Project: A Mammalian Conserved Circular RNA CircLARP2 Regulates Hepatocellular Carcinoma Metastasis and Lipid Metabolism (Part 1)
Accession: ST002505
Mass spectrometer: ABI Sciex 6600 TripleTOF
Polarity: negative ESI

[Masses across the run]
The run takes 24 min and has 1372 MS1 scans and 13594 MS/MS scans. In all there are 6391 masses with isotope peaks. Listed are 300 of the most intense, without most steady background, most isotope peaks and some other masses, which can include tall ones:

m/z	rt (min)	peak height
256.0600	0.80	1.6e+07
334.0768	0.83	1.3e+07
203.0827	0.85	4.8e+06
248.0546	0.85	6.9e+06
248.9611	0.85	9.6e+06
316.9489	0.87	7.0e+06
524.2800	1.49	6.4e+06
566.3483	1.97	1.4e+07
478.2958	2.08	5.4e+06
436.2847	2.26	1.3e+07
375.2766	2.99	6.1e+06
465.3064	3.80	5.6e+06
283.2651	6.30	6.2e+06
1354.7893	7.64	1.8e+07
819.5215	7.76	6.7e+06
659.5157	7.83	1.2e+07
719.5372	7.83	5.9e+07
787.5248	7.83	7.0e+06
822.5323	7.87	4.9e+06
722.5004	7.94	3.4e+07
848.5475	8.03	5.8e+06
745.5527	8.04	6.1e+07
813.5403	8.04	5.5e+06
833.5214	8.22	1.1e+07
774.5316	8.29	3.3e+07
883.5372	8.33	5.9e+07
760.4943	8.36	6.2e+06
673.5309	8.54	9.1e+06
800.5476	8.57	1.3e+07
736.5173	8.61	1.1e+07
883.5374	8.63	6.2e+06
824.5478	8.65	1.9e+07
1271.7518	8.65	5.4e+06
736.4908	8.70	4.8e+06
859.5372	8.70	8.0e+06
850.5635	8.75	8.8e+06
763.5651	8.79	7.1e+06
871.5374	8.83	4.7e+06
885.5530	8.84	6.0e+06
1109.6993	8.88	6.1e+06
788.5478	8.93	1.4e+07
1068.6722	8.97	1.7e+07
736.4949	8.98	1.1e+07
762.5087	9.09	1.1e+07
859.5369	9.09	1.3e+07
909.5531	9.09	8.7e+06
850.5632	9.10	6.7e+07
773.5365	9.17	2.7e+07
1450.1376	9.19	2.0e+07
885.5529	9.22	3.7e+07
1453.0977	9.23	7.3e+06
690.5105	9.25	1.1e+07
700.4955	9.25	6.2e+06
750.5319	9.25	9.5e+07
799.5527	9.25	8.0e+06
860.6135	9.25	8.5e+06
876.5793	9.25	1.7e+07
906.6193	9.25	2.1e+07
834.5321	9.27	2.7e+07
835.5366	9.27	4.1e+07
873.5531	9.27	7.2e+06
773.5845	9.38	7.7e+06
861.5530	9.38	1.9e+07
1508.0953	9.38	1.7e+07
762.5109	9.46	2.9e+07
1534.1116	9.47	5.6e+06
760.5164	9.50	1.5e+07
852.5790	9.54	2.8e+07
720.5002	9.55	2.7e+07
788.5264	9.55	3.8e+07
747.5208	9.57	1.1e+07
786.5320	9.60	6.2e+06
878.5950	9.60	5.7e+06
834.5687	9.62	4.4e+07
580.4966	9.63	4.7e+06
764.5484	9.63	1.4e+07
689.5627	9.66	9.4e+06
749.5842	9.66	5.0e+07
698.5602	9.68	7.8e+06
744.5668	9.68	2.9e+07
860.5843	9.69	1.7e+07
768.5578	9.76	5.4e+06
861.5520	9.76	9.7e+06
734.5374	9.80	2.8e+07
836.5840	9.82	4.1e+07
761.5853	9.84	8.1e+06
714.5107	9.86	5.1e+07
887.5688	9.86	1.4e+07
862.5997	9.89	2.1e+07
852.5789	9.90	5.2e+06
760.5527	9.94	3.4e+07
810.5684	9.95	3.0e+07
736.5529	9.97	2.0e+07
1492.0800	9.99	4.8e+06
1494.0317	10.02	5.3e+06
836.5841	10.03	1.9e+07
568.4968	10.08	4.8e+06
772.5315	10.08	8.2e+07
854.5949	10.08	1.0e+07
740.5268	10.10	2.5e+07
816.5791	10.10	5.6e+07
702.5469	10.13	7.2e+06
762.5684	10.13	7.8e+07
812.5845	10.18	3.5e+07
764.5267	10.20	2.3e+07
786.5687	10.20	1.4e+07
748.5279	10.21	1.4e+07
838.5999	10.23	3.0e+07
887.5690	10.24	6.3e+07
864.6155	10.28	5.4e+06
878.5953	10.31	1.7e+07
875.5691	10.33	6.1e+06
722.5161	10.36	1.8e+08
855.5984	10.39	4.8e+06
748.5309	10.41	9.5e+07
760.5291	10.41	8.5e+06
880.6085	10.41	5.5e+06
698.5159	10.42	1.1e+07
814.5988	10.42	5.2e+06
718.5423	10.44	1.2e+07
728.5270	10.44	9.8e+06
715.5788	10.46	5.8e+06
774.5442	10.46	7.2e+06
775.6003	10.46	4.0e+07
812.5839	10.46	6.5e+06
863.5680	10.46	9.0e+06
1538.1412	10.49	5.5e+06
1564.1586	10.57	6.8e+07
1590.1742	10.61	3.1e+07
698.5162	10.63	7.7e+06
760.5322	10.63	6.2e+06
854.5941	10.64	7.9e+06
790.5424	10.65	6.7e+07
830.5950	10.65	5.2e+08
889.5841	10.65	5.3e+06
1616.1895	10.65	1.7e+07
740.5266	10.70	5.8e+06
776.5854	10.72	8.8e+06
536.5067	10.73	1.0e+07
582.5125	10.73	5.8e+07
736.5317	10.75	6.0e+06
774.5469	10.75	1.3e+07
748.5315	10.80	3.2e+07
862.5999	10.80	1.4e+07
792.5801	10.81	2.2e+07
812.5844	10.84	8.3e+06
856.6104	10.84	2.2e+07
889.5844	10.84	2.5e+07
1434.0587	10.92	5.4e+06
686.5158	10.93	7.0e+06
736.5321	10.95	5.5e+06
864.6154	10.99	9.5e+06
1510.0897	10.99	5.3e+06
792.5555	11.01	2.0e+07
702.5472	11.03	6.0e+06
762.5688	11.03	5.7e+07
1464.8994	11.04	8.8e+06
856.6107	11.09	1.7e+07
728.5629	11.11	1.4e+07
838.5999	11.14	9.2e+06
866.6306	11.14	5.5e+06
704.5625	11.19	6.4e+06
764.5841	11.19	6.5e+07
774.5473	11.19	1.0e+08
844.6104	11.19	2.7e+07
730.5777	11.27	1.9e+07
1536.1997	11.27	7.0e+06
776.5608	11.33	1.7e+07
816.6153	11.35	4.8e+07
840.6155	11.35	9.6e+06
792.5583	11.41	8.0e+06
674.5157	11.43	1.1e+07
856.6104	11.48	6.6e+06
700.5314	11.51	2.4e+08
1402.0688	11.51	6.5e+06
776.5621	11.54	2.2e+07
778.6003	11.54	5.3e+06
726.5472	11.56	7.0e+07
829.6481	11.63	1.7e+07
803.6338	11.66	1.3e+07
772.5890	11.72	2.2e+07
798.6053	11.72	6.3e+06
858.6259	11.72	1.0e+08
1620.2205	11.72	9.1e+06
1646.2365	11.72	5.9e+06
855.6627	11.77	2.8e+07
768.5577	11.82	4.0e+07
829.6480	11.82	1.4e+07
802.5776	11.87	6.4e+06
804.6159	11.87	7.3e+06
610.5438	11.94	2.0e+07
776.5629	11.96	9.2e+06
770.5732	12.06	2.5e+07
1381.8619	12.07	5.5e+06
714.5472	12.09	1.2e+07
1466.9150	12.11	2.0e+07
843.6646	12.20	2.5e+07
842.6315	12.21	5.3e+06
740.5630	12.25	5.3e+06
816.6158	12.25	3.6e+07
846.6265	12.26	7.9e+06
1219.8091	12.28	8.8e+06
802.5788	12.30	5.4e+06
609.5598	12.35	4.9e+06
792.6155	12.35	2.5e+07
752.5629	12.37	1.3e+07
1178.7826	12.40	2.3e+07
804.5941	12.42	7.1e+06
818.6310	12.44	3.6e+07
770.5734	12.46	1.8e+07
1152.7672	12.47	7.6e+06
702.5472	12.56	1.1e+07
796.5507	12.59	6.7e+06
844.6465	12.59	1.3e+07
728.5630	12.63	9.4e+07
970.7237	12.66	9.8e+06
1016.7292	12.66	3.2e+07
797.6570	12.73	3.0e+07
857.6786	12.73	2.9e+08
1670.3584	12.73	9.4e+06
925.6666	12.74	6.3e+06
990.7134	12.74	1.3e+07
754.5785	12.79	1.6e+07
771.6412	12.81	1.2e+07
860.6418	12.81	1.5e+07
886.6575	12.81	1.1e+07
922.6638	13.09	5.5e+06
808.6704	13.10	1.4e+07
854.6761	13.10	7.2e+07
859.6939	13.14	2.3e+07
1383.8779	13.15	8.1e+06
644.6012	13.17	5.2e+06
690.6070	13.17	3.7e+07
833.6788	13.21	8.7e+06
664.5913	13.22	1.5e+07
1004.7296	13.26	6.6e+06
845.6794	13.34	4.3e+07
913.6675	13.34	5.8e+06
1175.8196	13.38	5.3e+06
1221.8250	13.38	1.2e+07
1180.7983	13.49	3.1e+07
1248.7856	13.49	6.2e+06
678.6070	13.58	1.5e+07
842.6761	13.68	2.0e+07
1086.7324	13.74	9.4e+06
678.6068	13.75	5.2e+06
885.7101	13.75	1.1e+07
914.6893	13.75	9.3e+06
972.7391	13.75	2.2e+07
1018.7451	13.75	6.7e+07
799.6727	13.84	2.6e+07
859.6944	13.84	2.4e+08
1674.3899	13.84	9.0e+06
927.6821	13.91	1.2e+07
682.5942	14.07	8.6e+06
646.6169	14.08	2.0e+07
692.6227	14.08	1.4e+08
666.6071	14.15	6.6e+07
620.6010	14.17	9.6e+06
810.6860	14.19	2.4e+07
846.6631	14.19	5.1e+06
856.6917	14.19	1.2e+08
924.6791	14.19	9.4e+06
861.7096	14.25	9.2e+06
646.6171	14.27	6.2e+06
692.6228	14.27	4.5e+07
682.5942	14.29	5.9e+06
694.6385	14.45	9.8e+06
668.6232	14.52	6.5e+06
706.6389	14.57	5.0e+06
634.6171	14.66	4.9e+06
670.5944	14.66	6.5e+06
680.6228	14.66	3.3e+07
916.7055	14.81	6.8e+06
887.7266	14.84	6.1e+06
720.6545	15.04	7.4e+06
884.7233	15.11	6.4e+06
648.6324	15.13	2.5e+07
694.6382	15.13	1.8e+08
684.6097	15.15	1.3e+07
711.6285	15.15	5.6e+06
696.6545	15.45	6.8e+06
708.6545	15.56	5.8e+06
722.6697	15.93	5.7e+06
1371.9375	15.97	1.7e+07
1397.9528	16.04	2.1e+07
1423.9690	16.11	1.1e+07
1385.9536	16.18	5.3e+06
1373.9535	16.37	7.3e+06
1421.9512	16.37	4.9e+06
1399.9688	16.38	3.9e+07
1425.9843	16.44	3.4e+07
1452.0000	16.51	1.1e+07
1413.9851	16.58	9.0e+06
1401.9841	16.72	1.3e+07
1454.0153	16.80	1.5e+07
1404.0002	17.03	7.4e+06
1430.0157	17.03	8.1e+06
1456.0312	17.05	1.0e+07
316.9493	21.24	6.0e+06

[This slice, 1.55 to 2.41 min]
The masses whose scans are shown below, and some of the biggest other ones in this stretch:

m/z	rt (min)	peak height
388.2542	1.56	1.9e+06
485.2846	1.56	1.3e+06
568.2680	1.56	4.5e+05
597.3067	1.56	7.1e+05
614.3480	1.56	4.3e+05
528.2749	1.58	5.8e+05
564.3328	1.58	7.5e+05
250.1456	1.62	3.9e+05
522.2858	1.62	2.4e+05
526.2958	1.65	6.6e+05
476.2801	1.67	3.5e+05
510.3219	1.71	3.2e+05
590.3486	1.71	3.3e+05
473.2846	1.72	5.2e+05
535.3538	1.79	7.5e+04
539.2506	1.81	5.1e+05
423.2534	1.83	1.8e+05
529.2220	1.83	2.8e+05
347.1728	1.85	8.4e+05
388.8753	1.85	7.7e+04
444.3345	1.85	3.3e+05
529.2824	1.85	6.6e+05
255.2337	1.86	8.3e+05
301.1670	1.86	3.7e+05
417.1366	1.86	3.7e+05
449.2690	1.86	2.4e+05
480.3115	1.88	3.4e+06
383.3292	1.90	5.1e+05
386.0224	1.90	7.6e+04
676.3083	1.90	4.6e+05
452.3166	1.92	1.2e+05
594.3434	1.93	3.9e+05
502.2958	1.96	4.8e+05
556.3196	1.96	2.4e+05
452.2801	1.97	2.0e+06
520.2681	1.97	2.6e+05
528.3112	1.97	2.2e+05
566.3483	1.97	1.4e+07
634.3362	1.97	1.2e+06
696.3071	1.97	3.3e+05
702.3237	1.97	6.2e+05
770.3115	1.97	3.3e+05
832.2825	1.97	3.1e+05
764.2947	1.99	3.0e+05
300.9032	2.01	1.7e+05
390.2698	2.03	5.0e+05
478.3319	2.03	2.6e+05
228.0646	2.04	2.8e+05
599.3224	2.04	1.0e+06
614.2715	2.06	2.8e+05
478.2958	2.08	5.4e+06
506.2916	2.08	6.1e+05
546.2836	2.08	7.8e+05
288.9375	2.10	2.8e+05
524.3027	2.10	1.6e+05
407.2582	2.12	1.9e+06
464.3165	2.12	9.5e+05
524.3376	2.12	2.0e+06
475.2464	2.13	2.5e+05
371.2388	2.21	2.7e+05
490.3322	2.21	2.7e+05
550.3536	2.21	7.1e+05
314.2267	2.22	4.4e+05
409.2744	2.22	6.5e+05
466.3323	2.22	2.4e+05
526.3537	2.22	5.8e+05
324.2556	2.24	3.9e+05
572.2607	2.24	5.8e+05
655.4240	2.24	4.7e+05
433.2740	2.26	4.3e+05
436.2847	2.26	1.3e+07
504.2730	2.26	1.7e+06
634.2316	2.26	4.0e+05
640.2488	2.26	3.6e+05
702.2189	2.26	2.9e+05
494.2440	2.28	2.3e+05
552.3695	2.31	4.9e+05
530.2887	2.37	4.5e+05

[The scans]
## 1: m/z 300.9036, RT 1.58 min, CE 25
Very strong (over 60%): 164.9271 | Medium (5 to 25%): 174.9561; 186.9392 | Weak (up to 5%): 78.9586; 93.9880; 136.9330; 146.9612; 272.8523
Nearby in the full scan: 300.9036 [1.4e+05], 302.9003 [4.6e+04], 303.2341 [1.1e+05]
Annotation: Likely inorganic or metal-containing ion.

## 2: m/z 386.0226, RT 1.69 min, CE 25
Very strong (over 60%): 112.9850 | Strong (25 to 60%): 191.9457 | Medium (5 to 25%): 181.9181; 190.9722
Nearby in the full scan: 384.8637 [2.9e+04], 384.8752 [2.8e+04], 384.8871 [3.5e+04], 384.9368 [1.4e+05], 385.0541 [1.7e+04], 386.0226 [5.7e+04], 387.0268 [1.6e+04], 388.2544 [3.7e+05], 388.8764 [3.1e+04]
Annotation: Likely inorganic or metal-containing ion.

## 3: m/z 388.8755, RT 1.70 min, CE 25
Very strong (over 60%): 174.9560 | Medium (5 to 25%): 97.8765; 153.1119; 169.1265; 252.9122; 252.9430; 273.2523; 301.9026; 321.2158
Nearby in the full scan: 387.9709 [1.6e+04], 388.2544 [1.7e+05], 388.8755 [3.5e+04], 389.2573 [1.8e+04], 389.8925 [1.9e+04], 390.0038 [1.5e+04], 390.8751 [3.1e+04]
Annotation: Likely inorganic or metal-containing ion.

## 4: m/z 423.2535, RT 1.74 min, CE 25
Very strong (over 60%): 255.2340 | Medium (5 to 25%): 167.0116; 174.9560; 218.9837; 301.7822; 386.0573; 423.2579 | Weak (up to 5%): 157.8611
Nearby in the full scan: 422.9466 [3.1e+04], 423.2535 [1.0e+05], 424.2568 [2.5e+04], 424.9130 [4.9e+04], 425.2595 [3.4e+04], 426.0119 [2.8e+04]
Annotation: Ranked ion formulas (unconfirmed): C20H40O7P-, score 0.65. If right, neutral C20H41O7P, [M-H]-. If C20H40O7P-: assigned ions: 255.2340 C16H31O2-, 167.0116 C4H8O5P-. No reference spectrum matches.

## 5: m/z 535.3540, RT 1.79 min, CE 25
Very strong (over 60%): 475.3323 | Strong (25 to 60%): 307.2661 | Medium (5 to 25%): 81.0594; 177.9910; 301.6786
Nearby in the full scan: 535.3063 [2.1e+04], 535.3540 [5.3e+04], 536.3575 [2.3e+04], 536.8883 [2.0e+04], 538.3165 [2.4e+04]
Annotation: Mass differences fit C2H4O2 to 475.3323. Ranked ion formulas (unconfirmed): C26H52N2O7P-, score 0.69. If C26H52N2O7P-: peaks explained: 475.3323 C24H48N2O5P-, 307.2661 C20H35O2-, 177.9910 C4H5NO5P-. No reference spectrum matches.

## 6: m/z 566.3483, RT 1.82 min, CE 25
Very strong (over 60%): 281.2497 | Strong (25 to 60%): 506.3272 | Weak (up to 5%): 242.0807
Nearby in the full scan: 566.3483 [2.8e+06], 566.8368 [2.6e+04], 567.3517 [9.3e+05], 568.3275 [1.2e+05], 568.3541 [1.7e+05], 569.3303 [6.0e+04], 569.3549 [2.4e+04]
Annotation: Ion C27H53NO9P-, likely [M+HCOO]- of C26H52NO7P; structure open. Likely class: Glycerophospholipids.
Peak assignments: 506.3272 = C25H49NO7P- (C2H4O2 lost); 281.2497 = C18H33O2-

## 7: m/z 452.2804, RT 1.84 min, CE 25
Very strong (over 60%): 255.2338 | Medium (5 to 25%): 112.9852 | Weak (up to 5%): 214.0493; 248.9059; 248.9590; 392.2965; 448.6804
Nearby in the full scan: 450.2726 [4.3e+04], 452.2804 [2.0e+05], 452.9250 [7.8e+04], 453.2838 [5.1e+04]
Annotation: Fragments are those of a lysophosphatidylethanolamine. Mass fits LPE 16:0, C21H44NO7P, as [M-H]-. Branching and the place of the chain on the backbone are not determined.
Peak assignments: 255.2338 = C16H31O2-

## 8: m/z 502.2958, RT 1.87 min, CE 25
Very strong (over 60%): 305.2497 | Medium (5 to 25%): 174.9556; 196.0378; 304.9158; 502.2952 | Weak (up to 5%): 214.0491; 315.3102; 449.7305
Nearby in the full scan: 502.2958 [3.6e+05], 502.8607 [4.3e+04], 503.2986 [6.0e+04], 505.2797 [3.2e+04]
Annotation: LPE 20:3, C25H46NO7P, [M-H]-; lysophosphatidylethanolamine by its class-specific fragments.
Peak assignments: 502.2952 = C25H45NO7P- precursor; 305.2497 = C20H33O2-; 196.0378 = C5H11NO5P-

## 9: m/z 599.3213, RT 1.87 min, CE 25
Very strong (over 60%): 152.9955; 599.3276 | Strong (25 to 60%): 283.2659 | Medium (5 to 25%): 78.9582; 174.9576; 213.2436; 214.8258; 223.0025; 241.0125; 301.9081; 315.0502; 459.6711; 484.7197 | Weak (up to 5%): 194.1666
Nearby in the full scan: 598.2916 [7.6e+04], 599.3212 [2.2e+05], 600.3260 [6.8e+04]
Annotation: [M-H]- of LPI 18:0, C27H53O12P (rule-based lipid annotation).
Peak assignments: 599.3276 = C27H52O12P- precursor; 315.0502 = C9H16O10P-; 283.2659 = C18H35O2-; 241.0125 = C6H10O8P-; 223.0025 = C6H8O7P-; 152.9955 = C3H6O5P-

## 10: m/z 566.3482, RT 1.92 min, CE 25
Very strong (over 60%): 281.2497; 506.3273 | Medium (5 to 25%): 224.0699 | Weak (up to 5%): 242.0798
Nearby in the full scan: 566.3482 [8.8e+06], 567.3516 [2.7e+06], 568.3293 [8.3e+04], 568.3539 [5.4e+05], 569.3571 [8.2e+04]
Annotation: Ion C27H53NO9P-, likely [M+HCOO]- of C26H52NO7P; structure open. Likely class: Glycerophospholipids.
Peak assignments: 506.3273 = C25H49NO7P- (C2H4O2 lost); 281.2497 = C18H33O2-; 224.0699 = C7H15NO5P-

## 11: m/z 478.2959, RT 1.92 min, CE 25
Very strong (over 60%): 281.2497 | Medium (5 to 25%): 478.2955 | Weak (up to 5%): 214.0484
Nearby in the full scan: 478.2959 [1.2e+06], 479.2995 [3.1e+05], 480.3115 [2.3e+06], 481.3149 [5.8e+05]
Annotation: LPE 18:1, C23H46NO7P, [M-H]-; lysophosphatidylethanolamine by its class-specific fragments.
Peak assignments: 478.2955 = C23H45NO7P- precursor; 281.2497 = C18H33O2-

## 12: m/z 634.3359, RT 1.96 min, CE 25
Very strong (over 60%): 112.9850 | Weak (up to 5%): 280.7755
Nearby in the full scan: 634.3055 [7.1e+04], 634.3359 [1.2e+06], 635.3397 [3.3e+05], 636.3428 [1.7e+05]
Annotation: Appears at about the same time as scan 6, and together they fit one molecule, C26H52NO7P, as [M+HCOO]- there and [M+HCOO+HCOONa]- here. The ion is then C28H54NNaO11P-.
Peak assignments: 112.9850 = C2H2NaO4-

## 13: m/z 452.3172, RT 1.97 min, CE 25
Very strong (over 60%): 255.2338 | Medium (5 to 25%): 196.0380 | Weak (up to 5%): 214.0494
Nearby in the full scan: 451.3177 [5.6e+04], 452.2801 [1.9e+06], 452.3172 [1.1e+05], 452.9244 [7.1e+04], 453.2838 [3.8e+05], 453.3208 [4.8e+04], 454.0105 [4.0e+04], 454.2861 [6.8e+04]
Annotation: Ranked ion formulas (unconfirmed): C22H47NO6P-, score 0.53. If right, neutral C22H48NO6P, [M-H]-. If C22H47NO6P-: assigned ions: 255.2338 C16H31O2-, 196.0380 C5H11NO5P-. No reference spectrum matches. The spectrum may be mixed.

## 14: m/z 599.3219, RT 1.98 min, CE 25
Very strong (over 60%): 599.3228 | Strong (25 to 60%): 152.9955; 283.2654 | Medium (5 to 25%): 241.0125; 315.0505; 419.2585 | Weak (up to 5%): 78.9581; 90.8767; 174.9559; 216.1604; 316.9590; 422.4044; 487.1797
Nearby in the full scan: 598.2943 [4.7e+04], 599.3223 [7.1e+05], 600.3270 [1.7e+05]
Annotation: Level 3: LPI 18:0 | C27H53O12P | [M-H]-.
Peak assignments: 599.3228 = C27H52O12P- precursor; 419.2585 = C21H40O6P-; 315.0505 = C9H16O10P-; 283.2654 = C18H35O2-; 241.0125 = C6H10O8P-; 152.9955 = C3H6O5P-

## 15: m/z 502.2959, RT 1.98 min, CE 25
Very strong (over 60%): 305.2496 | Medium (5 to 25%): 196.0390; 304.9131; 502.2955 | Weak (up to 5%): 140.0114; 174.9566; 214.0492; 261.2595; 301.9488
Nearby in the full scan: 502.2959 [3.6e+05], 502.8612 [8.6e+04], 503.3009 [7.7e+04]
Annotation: Level 3: LPE 20:3 | C25H46NO7P | [M-H]-.
Peak assignments: 502.2955 = C25H45NO7P- precursor; 305.2496 = C20H33O2-; 196.0390 = C5H11NO5P-

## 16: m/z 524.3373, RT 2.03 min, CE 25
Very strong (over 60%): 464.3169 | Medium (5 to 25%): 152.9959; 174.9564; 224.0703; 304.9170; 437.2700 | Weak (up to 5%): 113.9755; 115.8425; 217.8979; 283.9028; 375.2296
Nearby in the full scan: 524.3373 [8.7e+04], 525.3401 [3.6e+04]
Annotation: Ion formula C25H51NO8P-; adduct and structure open. Likely class: Glycerophospholipids.
Peak assignments: 464.3169 = C23H47NO6P- (C2H4O2 lost); 437.2700 = C21H42O7P- (C4H9NO lost); 224.0703 = C7H15NO5P-; 152.9959 = C3H6O5P-

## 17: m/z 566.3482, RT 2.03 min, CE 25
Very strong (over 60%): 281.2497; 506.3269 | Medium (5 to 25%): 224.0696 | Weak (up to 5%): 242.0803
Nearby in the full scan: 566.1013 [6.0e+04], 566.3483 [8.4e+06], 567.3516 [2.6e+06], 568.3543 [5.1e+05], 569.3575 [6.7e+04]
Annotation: Ion C27H53NO9P-, likely [M+HCOO]- of C26H52NO7P; structure open. Likely class: Glycerophospholipids.
Peak assignments: 506.3269 = C25H49NO7P- (C2H4O2 lost); 281.2497 = C18H33O2-; 224.0696 = C7H15NO5P-

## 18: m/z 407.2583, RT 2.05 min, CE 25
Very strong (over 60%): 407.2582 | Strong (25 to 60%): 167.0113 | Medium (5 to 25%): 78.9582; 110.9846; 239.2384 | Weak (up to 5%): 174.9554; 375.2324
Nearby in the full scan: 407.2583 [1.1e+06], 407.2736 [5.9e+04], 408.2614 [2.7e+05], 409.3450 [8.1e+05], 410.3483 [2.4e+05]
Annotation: Ion formula C20H40O6P-; adduct and structure open.
Peak assignments: 407.2582 = C20H40O6P- precursor; 375.2324 = C19H36O5P- (CH4O lost); 239.2384 = C16H31O-; 167.0113 = C4H8O5P-; 110.9846 = CH4O4P-

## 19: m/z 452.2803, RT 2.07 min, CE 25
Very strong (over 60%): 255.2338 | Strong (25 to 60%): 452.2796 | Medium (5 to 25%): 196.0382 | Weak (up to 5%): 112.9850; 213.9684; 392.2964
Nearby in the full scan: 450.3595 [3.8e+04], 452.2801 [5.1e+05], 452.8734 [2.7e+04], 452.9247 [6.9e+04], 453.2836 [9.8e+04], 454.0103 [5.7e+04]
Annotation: LPE 16:0, C21H44NO7P, [M-H]-; lysophosphatidylethanolamine by its class-specific fragments. The spectrum gives chain length, not branching or attachment site.
Peak assignments: 452.2796 = C21H43NO7P- precursor; 255.2338 = C16H31O2-; 196.0382 = C5H11NO5P-

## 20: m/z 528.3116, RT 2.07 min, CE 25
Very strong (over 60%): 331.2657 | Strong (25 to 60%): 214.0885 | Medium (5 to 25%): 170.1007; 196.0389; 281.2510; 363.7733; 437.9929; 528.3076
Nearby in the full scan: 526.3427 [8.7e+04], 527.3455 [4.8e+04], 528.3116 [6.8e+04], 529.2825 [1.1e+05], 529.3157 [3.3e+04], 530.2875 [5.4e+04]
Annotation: Lipid: LPE 22:4 (C27H48NO7P, [M-H]-). The chain is known only by its carbons and double bonds.
Peak assignments: 528.3076 = C27H47NO7P- precursor; 331.2657 = C22H35O2-; 214.0885 = C13H12NO2-; 196.0389 = C5H11NO5P-

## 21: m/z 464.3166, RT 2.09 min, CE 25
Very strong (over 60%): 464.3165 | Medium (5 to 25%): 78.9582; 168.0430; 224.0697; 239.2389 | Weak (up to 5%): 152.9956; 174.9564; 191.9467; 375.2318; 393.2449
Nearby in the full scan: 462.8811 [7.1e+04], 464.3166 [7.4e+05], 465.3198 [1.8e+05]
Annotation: Elutes with scan 16, which has this ion among its fragments, so it may be a piece broken off in the ion source. From this scan alone: Ion formula C23H47NO6P-; adduct and structure open.
Peak assignments: 464.3165 = C23H47NO6P- precursor; 375.2318 = C19H36O5P- (C4H11NO lost); 239.2389 = C16H31O-; 224.0697 = C7H15NO5P-; 168.0430 = C4H11NO4P-; 152.9956 = C3H6O5P-

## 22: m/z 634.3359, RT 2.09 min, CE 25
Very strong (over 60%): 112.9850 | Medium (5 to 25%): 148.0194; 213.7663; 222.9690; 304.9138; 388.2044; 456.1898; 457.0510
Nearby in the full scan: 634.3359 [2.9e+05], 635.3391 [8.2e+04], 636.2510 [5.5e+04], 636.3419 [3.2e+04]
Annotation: This mass peaks at the same time as that of scan 6, and the two masses fit one molecule, C26H52NO7P, as [M+HCOO]- there and [M+HCOO+HCOONa]- here. So this ion is probably C28H54NNaO11P-.
Peak assignments: 112.9850 = C2H2NaO4-

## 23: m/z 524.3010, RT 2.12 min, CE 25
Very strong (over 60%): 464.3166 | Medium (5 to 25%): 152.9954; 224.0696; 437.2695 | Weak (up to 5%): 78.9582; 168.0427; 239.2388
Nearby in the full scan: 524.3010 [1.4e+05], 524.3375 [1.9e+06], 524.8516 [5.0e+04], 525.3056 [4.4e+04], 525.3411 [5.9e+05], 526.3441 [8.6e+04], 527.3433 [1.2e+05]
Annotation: This mass peaks at the same time as that of scan 11, and the two masses fit one molecule, C23H46NO7P, as [M-H]- there and [M+HCOO]- here. The ion is then C24H47NO9P-.
Peak assignments: 437.2695 = C21H42O7P- (C3H5NO2 lost); 224.0696 = C7H15NO5P-; 152.9954 = C3H6O5P-

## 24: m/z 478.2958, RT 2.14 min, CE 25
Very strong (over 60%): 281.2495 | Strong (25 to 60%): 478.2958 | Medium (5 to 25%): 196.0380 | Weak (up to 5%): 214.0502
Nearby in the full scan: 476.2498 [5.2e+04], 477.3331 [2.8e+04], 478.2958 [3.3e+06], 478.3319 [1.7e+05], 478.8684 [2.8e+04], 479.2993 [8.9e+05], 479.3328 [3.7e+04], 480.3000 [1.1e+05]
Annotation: Lipid: LPE 18:1 (C23H46NO7P, [M-H]-).
Peak assignments: 478.2958 = C23H45NO7P- precursor; 281.2495 = C18H33O2-; 196.0380 = C5H11NO5P-

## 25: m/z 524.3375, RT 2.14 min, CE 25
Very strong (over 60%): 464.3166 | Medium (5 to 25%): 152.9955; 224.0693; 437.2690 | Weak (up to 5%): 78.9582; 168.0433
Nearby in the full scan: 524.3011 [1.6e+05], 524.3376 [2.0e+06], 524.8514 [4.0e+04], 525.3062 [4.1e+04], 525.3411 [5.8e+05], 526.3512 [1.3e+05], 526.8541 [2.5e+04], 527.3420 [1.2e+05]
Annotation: Ion formula C25H51NO8P-; adduct and structure open. Likely class: Glycerophospholipids.
Peak assignments: 464.3166 = C23H47NO6P- (C2H4O2 lost); 437.2690 = C21H42O7P- (C4H9NO lost); 224.0693 = C7H15NO5P-; 152.9955 = C3H6O5P-

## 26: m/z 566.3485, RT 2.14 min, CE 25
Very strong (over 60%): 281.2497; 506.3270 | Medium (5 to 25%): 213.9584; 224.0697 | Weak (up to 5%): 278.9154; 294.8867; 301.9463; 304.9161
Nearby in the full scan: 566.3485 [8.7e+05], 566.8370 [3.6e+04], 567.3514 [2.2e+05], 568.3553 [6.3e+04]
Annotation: Fragments are those of a lysophosphatidylcholine. Mass fits LPC 18:1, C26H52NO7P, as [M+HCOO]-. Double-bond position and branching are not determined.
Peak assignments: 506.3270 = C25H49NO7P- (C2H4O2 lost); 281.2497 = C18H33O2-; 224.0697 = C7H15NO5P-

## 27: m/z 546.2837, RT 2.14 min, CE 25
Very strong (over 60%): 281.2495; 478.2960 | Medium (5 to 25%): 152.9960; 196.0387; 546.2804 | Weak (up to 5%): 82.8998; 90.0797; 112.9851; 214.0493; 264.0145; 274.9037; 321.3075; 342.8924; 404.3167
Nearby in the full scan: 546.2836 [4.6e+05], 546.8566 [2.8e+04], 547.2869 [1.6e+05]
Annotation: This mass peaks at the same time as that of scan 11, and together they fit one molecule, C23H46NO7P, as [M-H]- there and [M-H+HCOONa]- here. Probably LPE 18:1, C23H46NO7P, as [M-H+HCOONa]-. Another ion of the same compound would help confirm this.
Peak assignments: 546.2804 = C24H46NNaO9P- precursor; 478.2960 = C23H45NO7P- (CHNaO2 lost); 281.2495 = C18H33O2-

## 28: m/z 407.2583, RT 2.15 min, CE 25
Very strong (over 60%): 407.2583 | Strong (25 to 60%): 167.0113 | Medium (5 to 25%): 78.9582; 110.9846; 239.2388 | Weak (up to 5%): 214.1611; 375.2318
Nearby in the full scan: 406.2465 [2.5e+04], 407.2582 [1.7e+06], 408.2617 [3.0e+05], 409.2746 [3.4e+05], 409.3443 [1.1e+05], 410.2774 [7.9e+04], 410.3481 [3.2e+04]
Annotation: Ion formula C20H40O6P-; adduct and structure open.
Peak assignments: 407.2583 = C20H40O6P- precursor; 375.2318 = C19H36O5P- (CH4O lost); 239.2388 = C16H31O-; 167.0113 = C4H8O5P-

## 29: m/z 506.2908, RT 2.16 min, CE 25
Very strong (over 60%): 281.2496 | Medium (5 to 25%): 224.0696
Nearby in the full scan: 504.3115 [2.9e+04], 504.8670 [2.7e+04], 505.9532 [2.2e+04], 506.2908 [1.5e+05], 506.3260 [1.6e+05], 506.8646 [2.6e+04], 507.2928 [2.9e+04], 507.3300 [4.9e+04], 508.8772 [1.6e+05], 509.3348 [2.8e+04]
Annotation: Ion C24H45NO8P-, likely [M-H]- of C24H46NO8P; structure open. Likely class: Glycerophospholipids.
Chance of each structure for C24H46NO8P [M-H]-: CCCCCCCCC=CCCCCCCCC(=O)OCC(COP(=O)(O)OCCN)OC=O (in silico): 15%; CCCCCCCCC=CCCCCCCCC(=O)OC(COC=O)COP(=O)(O)OCCN (in silico): 8%; none of these: 77%
Peak assignments: 281.2496 = C18H33O2-; 224.0696 = C7H15NO5P-

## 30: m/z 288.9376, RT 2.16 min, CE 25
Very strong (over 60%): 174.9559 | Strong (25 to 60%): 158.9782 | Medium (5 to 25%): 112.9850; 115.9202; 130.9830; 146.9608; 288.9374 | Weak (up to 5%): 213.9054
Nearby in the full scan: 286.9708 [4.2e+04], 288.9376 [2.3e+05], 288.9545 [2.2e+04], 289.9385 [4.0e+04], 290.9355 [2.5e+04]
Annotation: Likely inorganic or metal-containing ion.

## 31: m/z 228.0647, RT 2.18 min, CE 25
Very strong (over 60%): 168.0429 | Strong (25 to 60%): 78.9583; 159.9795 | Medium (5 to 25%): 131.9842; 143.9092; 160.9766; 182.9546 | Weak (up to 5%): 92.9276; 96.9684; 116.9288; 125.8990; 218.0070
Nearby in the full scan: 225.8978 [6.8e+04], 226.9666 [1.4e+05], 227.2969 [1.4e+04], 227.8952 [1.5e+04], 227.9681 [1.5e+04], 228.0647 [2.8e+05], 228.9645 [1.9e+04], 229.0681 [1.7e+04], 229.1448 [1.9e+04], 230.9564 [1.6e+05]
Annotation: Best ion formula, uncertain: C6H15NO6P-. This spectrum alone may not be enough to confirm it.
Peak assignments: 168.0429 = C4H11NO4P- (C2H4O2 lost)

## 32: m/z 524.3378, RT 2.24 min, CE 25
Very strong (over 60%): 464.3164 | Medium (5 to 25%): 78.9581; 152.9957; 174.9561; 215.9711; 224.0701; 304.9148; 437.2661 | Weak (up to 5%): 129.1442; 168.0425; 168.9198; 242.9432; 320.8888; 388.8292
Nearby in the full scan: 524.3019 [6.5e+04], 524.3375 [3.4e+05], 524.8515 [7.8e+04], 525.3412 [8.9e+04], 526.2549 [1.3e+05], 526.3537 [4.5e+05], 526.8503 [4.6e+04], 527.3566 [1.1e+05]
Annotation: Ion formula C25H51NO8P-; adduct and structure open. Likely class: Glycerophospholipids. This scan alone may not settle the call.
Peak assignments: 464.3164 = C23H47NO6P- (C2H4O2 lost); 224.0701 = C7H15NO5P-; 152.9957 = C3H6O5P-

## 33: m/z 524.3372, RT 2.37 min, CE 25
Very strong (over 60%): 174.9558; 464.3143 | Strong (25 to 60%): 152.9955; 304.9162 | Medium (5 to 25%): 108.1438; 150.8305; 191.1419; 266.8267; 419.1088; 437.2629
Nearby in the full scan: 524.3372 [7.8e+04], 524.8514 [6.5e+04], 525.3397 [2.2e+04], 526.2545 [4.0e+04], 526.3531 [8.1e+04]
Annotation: Ion formula C25H51NO8P-; adduct and structure open. This scan alone may not settle the call. Some main peaks are unassigned, so the spectrum may be mixed.

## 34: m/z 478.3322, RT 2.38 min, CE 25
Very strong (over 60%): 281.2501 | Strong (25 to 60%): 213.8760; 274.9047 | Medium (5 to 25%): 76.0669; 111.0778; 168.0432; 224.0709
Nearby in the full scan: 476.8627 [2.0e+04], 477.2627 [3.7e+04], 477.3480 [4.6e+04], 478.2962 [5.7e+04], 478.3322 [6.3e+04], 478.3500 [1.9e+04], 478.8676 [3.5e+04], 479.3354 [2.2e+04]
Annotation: Best ion formula, uncertain: C24H49NO6P-. Another ion of the same compound would help confirm this. The spectrum may be mixed.
Peak assignments: 281.2501 = C18H33O2-; 224.0709 = C7H15NO5P-; 168.0432 = C4H11NO4P-

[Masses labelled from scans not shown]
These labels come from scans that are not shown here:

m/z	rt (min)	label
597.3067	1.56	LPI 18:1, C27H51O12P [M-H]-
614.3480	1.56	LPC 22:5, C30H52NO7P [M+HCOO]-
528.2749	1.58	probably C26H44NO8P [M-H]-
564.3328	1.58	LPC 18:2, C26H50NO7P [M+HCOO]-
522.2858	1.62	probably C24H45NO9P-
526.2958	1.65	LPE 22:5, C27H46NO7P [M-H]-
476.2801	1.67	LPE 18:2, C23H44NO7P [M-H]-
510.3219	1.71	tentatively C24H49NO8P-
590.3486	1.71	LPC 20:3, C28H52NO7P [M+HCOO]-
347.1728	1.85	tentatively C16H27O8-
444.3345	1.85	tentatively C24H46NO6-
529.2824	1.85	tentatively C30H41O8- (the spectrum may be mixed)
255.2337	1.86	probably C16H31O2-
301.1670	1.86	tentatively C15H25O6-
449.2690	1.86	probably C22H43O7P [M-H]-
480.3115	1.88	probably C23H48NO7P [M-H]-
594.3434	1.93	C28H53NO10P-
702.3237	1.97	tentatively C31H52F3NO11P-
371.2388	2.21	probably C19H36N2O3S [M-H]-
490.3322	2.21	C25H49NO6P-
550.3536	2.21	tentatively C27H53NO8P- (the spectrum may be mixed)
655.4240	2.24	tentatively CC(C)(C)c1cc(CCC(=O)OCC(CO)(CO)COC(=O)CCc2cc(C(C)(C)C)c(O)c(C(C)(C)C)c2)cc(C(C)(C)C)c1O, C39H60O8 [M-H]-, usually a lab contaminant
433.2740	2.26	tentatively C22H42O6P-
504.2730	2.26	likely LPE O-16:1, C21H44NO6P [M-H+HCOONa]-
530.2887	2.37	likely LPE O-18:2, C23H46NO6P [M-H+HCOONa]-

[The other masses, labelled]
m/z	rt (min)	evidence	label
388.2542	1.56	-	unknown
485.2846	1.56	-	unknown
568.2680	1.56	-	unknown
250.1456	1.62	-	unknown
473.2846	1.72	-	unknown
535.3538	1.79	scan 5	unknown
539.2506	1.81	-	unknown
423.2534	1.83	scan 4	unknown
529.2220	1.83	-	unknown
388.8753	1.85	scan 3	probably an inorganic or metal-containing ion
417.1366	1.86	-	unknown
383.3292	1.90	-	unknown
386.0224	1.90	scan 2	probably an inorganic or metal-containing ion
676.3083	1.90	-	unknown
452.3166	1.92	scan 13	unknown
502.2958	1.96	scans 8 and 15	LPE 20:3, C25H46NO7P [M-H]-
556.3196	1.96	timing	probably [M+Cl]- of the molecule that gives 566.3483 (LPC 18:1)
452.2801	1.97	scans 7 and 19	LPE 16:0, C21H44NO7P [M-H]-
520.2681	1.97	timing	probably [M-H+HCOONa]- of the molecule that gives 452.2801 (LPE 16:0)
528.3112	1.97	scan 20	LPE 22:4, C27H48NO7P [M-H]-
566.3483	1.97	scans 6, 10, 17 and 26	LPC 18:1, C26H52NO7P [M+HCOO]-
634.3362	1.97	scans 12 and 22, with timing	probably [M+HCOO+HCOONa]- of the molecule that gives 566.3483 (LPC 18:1)
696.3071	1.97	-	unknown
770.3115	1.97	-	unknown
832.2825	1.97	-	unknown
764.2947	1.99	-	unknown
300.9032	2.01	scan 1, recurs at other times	probably an inorganic or metal-containing ion (perhaps background, or a peak's tail)
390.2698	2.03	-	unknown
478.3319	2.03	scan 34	tentatively C24H49NO6P- (the spectrum may be mixed)
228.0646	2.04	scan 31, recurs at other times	tentatively C6H15NO6P- (perhaps background, or a peak's tail)
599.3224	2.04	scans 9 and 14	LPI 18:0, C27H53O12P [M-H]-
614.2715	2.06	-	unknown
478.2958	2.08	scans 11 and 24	LPE 18:1, C23H46NO7P [M-H]-
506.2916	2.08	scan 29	probably C24H46NO8P [M-H]-
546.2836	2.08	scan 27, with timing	probably [M-H+HCOONa]- of the molecule that gives 478.2958 (LPE 18:1)
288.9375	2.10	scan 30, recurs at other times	probably an inorganic or metal-containing ion (perhaps background, or a peak's tail)
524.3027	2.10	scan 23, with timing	probably [M+HCOO]- of the molecule that gives 478.2958 (LPE 18:1)
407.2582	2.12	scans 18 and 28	C20H40O6P-
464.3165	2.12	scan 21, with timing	C23H47NO6P-, probably an in-source fragment of the molecule that gives 524.3376 (C25H51NO8P-)
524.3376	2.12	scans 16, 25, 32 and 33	C25H51NO8P-
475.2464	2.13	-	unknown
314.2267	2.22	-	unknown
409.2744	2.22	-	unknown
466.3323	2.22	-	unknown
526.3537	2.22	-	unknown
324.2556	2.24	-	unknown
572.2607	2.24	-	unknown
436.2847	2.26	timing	probably [M-H]- of the molecule that gives 504.2730 (likely LPE O-16:1)
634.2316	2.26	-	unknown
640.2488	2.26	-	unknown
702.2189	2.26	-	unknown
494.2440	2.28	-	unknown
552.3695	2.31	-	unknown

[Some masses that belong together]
- At 1.97 min, 3 masses probably come from one molecule, LPC 18:1 (C26H52NO7P): 566.3483 [M+HCOO]-, 556.3196 [M+Cl]- and 634.3362 [M+HCOO+HCOONa]-.
- At 1.97 min, 2 masses probably come from one molecule, LPE 16:0 (C21H44NO7P): 452.2801 [M-H]- and 520.2681 [M-H+HCOONa]-.
- At 2.08 min, 3 masses probably come from one molecule, LPE 18:1 (C23H46NO7P): 478.2958 [M-H]-, 524.3027 [M+HCOO]- and 546.2836 [M-H+HCOONa]-.
- At 2.26 min, 2 masses probably come from one molecule, likely LPE O-16:1 (C21H44NO6P): 504.2730 [M-H+HCOONa]- and 436.2847 [M-H]-.